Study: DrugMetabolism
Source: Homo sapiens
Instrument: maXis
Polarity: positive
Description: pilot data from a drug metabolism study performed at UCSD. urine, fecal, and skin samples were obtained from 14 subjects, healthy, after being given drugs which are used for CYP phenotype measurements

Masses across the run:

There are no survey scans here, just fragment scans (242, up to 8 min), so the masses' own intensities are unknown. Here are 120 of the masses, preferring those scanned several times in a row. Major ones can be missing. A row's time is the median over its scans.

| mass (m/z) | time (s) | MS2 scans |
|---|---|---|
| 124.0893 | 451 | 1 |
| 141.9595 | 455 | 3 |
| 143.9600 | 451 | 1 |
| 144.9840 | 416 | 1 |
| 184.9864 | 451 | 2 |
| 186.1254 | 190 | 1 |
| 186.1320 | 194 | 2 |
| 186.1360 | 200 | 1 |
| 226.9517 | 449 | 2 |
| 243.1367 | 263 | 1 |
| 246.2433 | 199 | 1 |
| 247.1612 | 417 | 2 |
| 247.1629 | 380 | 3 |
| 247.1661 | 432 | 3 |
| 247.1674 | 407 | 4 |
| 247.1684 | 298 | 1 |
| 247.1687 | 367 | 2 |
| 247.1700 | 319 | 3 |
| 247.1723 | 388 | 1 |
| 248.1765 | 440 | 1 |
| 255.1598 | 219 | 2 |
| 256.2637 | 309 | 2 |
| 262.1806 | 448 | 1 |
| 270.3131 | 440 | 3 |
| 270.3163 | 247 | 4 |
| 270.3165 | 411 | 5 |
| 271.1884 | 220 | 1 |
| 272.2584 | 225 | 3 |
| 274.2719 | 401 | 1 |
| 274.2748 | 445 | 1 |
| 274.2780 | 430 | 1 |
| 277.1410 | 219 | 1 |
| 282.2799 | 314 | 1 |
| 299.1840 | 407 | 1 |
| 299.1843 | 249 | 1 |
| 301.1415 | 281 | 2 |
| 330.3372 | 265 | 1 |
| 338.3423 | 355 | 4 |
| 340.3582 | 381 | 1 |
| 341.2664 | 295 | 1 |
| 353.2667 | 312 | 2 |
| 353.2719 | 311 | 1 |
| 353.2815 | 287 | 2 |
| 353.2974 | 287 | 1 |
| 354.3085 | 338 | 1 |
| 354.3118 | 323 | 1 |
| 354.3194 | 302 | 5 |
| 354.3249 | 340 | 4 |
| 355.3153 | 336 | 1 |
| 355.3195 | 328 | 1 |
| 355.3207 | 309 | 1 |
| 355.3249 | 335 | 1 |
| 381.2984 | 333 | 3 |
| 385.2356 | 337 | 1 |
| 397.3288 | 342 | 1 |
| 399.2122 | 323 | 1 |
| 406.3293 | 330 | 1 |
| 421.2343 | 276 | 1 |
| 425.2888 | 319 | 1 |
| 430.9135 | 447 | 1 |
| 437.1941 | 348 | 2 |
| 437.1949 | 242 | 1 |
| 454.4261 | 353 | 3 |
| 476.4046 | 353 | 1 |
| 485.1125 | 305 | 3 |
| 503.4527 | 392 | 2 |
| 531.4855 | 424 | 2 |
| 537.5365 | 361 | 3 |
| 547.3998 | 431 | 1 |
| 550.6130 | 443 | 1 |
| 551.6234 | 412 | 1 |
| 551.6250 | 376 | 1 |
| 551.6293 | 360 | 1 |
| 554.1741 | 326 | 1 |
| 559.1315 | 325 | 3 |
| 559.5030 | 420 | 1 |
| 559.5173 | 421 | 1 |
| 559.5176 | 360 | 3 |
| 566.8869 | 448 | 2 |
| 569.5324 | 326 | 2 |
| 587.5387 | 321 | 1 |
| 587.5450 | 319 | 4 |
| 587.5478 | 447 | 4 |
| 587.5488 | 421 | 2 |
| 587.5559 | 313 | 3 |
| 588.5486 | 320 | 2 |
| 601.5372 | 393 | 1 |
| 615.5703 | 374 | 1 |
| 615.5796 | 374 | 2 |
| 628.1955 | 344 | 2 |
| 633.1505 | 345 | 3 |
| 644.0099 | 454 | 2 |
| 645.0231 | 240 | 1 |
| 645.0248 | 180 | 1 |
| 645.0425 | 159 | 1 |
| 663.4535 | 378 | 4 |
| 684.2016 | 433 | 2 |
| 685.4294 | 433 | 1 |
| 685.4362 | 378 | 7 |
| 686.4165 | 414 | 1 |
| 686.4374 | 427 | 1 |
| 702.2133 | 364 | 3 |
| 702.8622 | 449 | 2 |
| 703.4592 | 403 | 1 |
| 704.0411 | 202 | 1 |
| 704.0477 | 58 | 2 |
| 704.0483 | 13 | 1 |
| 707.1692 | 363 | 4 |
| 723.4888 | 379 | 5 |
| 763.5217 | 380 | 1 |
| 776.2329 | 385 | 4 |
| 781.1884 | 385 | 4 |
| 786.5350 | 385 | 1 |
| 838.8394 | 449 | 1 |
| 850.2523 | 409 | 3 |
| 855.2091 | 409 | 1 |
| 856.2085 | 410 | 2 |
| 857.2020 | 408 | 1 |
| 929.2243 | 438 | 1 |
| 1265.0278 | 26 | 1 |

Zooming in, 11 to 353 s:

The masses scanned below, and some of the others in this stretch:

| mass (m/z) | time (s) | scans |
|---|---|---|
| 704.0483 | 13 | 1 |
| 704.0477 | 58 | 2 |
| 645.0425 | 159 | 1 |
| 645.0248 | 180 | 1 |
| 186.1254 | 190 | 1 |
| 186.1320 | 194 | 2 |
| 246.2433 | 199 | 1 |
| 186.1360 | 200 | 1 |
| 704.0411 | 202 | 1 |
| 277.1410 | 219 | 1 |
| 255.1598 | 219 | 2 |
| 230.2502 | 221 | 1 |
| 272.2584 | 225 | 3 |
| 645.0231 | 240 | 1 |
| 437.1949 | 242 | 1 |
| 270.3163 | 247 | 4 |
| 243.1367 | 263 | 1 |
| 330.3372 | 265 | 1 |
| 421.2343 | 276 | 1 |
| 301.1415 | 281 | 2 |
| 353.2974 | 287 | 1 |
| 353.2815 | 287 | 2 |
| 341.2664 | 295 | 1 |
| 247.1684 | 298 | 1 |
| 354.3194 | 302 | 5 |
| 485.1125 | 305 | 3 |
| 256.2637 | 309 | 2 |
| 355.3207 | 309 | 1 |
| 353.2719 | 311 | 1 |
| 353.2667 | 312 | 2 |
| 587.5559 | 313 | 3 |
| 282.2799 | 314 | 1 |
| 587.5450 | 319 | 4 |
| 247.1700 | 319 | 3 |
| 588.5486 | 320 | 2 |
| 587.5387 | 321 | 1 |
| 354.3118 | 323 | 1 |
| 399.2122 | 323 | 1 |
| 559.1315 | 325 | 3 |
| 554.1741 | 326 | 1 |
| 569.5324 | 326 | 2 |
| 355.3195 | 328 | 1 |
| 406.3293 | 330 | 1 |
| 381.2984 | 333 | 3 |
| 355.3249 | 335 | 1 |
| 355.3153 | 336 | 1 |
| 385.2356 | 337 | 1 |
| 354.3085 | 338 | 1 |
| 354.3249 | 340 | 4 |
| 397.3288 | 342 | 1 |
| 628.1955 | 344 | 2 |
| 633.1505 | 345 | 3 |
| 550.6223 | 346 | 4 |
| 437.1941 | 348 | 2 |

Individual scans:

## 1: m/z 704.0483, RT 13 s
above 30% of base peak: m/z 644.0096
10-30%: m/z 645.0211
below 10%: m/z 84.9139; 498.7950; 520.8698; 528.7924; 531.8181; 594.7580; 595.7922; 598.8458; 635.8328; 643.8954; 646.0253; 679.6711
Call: Formula candidates: C18H21F3N3O23+, score 0.99. If right, neutral C18H20F3N3O23, [M+H]+.

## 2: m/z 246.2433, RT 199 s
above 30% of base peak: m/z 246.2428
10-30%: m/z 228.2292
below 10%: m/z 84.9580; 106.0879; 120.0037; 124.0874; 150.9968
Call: Composition C14H32NO2+; not identified further. Estimated probability 0.98. Class: Fatty Acyls. This scan alone may not settle the call.
Peak assignments: 246.2428 = C14H32NO2+ precursor; 228.2292 = C14H30NO+ loss of H2O

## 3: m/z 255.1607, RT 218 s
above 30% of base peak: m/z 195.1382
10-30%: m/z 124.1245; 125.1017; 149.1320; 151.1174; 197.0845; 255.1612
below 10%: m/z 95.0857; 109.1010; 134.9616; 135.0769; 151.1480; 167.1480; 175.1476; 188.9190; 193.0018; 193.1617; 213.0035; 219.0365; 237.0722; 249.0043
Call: C14H23O4+; most likely C14H22O4 as [M+H]+. No structure assigned. This scan alone may not settle the call. Estimated probability 0.85.
Peak assignments: 195.1382 = C12H19O2+ loss of C2H4O2; 175.1476 = C13H19+ loss of CH4O4; 151.1480 = C11H19+ loss of C3H4O4; 149.1320 = C11H17+ loss of C3H6O4; 109.1010 = C8H13+ loss of C6H10O4; 95.0857 = C7H11+ loss of C7H12O4

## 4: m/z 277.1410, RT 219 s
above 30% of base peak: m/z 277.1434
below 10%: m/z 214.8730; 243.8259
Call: Elutes with scan 3, and together they fit one molecule, C14H22O4, as [M+H]+ there and [M+Na]+ here. Going by this scan only: Tentative composition C16H21O4+. This scan alone may not settle the call.

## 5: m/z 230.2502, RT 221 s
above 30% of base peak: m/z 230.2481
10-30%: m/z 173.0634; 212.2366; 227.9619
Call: Tentative composition C14H32NO+. This scan alone may not settle the call.

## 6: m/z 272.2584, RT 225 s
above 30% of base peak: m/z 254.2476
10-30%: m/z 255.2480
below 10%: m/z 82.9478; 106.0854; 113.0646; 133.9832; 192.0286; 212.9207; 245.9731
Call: Formula candidates: C16H34NO2+, score 0.72. If right, neutral C16H33NO2, [M+H]+. If C16H34NO2+: assigned ions: 254.2476 C16H32NO+, 106.0854 C4H12NO2+. Losses from the precursor: H2O to 254.2476.

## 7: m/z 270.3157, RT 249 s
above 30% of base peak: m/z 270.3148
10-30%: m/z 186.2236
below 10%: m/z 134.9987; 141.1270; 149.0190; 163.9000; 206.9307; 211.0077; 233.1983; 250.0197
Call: Tentative composition C18H40N+.

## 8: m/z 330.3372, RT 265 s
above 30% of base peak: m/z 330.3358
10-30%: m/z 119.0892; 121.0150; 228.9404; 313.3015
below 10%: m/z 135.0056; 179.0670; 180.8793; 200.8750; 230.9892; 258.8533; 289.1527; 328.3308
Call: Tentative composition C20H44NO2+. This scan alone may not settle the call.

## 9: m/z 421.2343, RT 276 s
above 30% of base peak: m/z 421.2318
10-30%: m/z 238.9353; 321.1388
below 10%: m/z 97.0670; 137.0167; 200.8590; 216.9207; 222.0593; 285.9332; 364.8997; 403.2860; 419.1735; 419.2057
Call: Tentative composition C18H39NaO7P+. This scan alone may not settle the call.

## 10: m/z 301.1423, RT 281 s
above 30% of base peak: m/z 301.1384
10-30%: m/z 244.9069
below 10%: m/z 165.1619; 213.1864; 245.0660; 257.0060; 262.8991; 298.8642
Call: Tentative composition C16H22NaO4+. This scan alone may not settle the call.

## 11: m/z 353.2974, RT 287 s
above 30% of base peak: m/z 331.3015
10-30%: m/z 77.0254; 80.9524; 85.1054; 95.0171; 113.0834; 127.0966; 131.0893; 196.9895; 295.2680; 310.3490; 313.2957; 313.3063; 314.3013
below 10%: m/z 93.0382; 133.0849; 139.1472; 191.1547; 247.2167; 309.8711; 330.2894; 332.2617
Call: Low-mass fragments fit 139.1472 C10H19+.

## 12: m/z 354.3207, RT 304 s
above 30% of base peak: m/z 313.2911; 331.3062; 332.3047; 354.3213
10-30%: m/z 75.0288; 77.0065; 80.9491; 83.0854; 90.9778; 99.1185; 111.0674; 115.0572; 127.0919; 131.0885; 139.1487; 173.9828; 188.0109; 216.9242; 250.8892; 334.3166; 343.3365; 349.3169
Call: Low-mass fragments fit 139.1487 C10H19+, 83.0854 C6H11+.

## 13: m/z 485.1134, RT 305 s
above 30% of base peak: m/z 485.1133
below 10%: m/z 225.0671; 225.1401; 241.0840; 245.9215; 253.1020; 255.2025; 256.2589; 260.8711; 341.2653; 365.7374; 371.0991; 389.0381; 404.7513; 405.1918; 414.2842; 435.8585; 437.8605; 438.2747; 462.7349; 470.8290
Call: Tentative composition C23H21F3N2NaO3S+. This ion alone may not settle the call.

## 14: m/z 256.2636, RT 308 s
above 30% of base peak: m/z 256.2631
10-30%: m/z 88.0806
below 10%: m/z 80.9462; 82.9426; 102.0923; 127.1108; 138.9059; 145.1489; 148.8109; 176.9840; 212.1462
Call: Tentative composition C16H34NO+. This scan alone may not settle the call.

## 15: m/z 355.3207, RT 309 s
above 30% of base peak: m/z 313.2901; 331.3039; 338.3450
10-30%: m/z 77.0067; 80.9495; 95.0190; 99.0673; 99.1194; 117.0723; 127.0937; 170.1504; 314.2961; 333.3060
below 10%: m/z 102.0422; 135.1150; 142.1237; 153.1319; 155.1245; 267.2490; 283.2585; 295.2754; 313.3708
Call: Tentative composition C22H43O3+. This ion alone may not settle the call. Some main peaks are unassigned, so the spectrum may be mixed.

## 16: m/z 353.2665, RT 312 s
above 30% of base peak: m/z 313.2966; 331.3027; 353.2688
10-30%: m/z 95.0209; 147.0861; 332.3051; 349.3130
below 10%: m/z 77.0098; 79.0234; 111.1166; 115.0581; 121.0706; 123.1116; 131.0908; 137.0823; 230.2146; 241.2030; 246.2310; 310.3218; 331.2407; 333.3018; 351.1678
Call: Tentative composition C19H38NaO4+. This ion alone may not settle the call. Some main peaks are unassigned, so the spectrum may be mixed.

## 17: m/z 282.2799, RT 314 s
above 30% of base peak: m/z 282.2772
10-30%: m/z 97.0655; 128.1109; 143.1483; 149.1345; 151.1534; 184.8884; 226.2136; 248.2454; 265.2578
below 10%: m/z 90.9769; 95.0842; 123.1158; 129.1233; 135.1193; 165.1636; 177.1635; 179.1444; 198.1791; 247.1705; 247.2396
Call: Composition C18H36NO+; not identified further. This scan alone may not settle the call.

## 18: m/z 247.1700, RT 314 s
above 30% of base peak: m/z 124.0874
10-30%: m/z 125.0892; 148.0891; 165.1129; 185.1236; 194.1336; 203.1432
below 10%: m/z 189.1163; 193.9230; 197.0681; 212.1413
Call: Tentative composition C16H23O2+. This scan alone may not settle the call. Estimated probability 0.82.
Peak assignments: 203.1432 = C14H19O+ loss of C2H4O

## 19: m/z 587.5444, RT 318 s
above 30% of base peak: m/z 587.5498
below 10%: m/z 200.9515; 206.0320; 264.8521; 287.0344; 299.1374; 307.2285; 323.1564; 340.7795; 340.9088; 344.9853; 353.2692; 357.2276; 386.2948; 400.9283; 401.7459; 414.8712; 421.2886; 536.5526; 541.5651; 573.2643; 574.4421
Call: Composition C36H72N2NaO2+; not identified further. This ion alone may not settle the call.

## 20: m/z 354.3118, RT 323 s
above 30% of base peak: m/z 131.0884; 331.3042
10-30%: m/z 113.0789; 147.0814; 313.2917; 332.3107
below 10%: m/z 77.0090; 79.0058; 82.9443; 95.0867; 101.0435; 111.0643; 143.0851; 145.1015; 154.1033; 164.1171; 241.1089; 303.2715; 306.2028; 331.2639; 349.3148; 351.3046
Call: Tentative composition C23H41NNa+. This ion alone may not settle the call. Some main peaks are unassigned, so the spectrum may be mixed.

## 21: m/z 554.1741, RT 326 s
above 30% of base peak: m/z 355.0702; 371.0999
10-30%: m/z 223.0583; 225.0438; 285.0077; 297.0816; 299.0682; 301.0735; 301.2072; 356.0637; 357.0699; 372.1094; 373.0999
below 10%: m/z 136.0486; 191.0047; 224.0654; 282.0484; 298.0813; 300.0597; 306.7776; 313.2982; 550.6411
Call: Reads as siloxane background ion. This scan alone may not settle the call. Estimated probability 0.93.

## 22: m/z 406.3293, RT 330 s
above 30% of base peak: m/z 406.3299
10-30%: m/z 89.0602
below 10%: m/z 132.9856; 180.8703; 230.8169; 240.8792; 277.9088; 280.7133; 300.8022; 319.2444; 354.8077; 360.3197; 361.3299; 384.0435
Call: Tentative composition C25H44NO3+. This scan alone may not settle the call.

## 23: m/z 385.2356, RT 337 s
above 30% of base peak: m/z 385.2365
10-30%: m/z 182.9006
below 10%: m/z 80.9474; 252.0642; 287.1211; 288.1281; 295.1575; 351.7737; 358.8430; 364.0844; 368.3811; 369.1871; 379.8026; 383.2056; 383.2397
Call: Composition C22H34NaO4+; not identified further. This ion alone may not settle the call.

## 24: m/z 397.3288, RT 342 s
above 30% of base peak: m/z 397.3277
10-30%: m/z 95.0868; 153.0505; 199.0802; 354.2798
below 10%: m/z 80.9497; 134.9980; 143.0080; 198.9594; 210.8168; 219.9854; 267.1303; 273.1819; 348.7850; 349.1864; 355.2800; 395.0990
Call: Tentative composition C22H46NaO4+. This ion alone may not settle the call.

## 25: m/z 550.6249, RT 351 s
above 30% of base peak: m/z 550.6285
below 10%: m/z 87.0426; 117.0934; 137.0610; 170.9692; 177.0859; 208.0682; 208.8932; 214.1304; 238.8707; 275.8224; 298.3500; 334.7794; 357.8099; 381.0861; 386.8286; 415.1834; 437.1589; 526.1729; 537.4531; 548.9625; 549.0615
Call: Tentative composition C38H80N+. This scan alone may not settle the call.

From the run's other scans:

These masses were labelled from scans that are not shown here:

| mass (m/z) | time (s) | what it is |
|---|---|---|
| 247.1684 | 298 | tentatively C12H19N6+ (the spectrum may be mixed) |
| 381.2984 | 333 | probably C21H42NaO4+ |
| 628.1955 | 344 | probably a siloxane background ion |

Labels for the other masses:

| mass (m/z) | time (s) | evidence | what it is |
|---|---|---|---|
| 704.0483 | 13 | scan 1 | not assigned |
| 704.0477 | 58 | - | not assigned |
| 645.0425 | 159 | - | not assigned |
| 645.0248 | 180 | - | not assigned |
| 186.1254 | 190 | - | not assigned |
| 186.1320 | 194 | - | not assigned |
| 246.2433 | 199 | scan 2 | probably C14H32NO2+ |
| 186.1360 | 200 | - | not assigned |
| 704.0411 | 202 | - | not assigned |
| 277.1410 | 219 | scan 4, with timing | tentatively C16H21O4+, though it may just be [M+Na]+ of the molecule that gives 255.1598 (C14H22O4) |
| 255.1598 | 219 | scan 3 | probably C14H22O4 [M+H]+ |
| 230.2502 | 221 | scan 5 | tentatively C14H32NO+ |
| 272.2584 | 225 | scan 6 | not assigned |
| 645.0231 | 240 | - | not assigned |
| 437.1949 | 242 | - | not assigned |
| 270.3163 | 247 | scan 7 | tentatively C18H40N+ |
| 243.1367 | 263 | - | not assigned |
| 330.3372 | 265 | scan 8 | tentatively C20H44NO2+ |
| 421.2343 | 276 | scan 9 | tentatively C18H39NaO7P+ |
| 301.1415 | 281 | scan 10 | tentatively C16H22NaO4+ |
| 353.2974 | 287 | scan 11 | not assigned |
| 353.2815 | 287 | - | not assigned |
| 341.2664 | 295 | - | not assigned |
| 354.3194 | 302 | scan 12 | not assigned |
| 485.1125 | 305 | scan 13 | tentatively C23H21F3N2NaO3S+ |
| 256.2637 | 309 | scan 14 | tentatively C16H34NO+ |
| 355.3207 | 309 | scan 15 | tentatively C22H43O3+ (the spectrum may be mixed) |
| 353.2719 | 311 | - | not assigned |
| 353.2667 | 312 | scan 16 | tentatively C19H38NaO4+ (the spectrum may be mixed) |
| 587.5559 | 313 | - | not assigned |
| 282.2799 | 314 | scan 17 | probably C18H36NO+ |
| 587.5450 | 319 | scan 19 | probably C36H72N2NaO2+ |
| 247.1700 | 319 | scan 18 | tentatively C16H23O2+ |
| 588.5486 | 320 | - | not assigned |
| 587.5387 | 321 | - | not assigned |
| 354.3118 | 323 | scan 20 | tentatively C23H41NNa+ (the spectrum may be mixed) |
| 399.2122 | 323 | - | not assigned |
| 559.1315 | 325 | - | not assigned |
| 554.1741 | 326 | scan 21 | probably a siloxane background ion |
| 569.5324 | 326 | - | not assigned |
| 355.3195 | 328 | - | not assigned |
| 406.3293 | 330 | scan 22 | tentatively C25H44NO3+ |
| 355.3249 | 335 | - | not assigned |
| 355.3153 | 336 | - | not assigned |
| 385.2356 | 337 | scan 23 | probably C22H34NaO4+ |
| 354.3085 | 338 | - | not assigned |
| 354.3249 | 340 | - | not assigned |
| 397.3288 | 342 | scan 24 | tentatively C22H46NaO4+ |
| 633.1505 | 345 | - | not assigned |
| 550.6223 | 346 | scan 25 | tentatively C38H80N+ |
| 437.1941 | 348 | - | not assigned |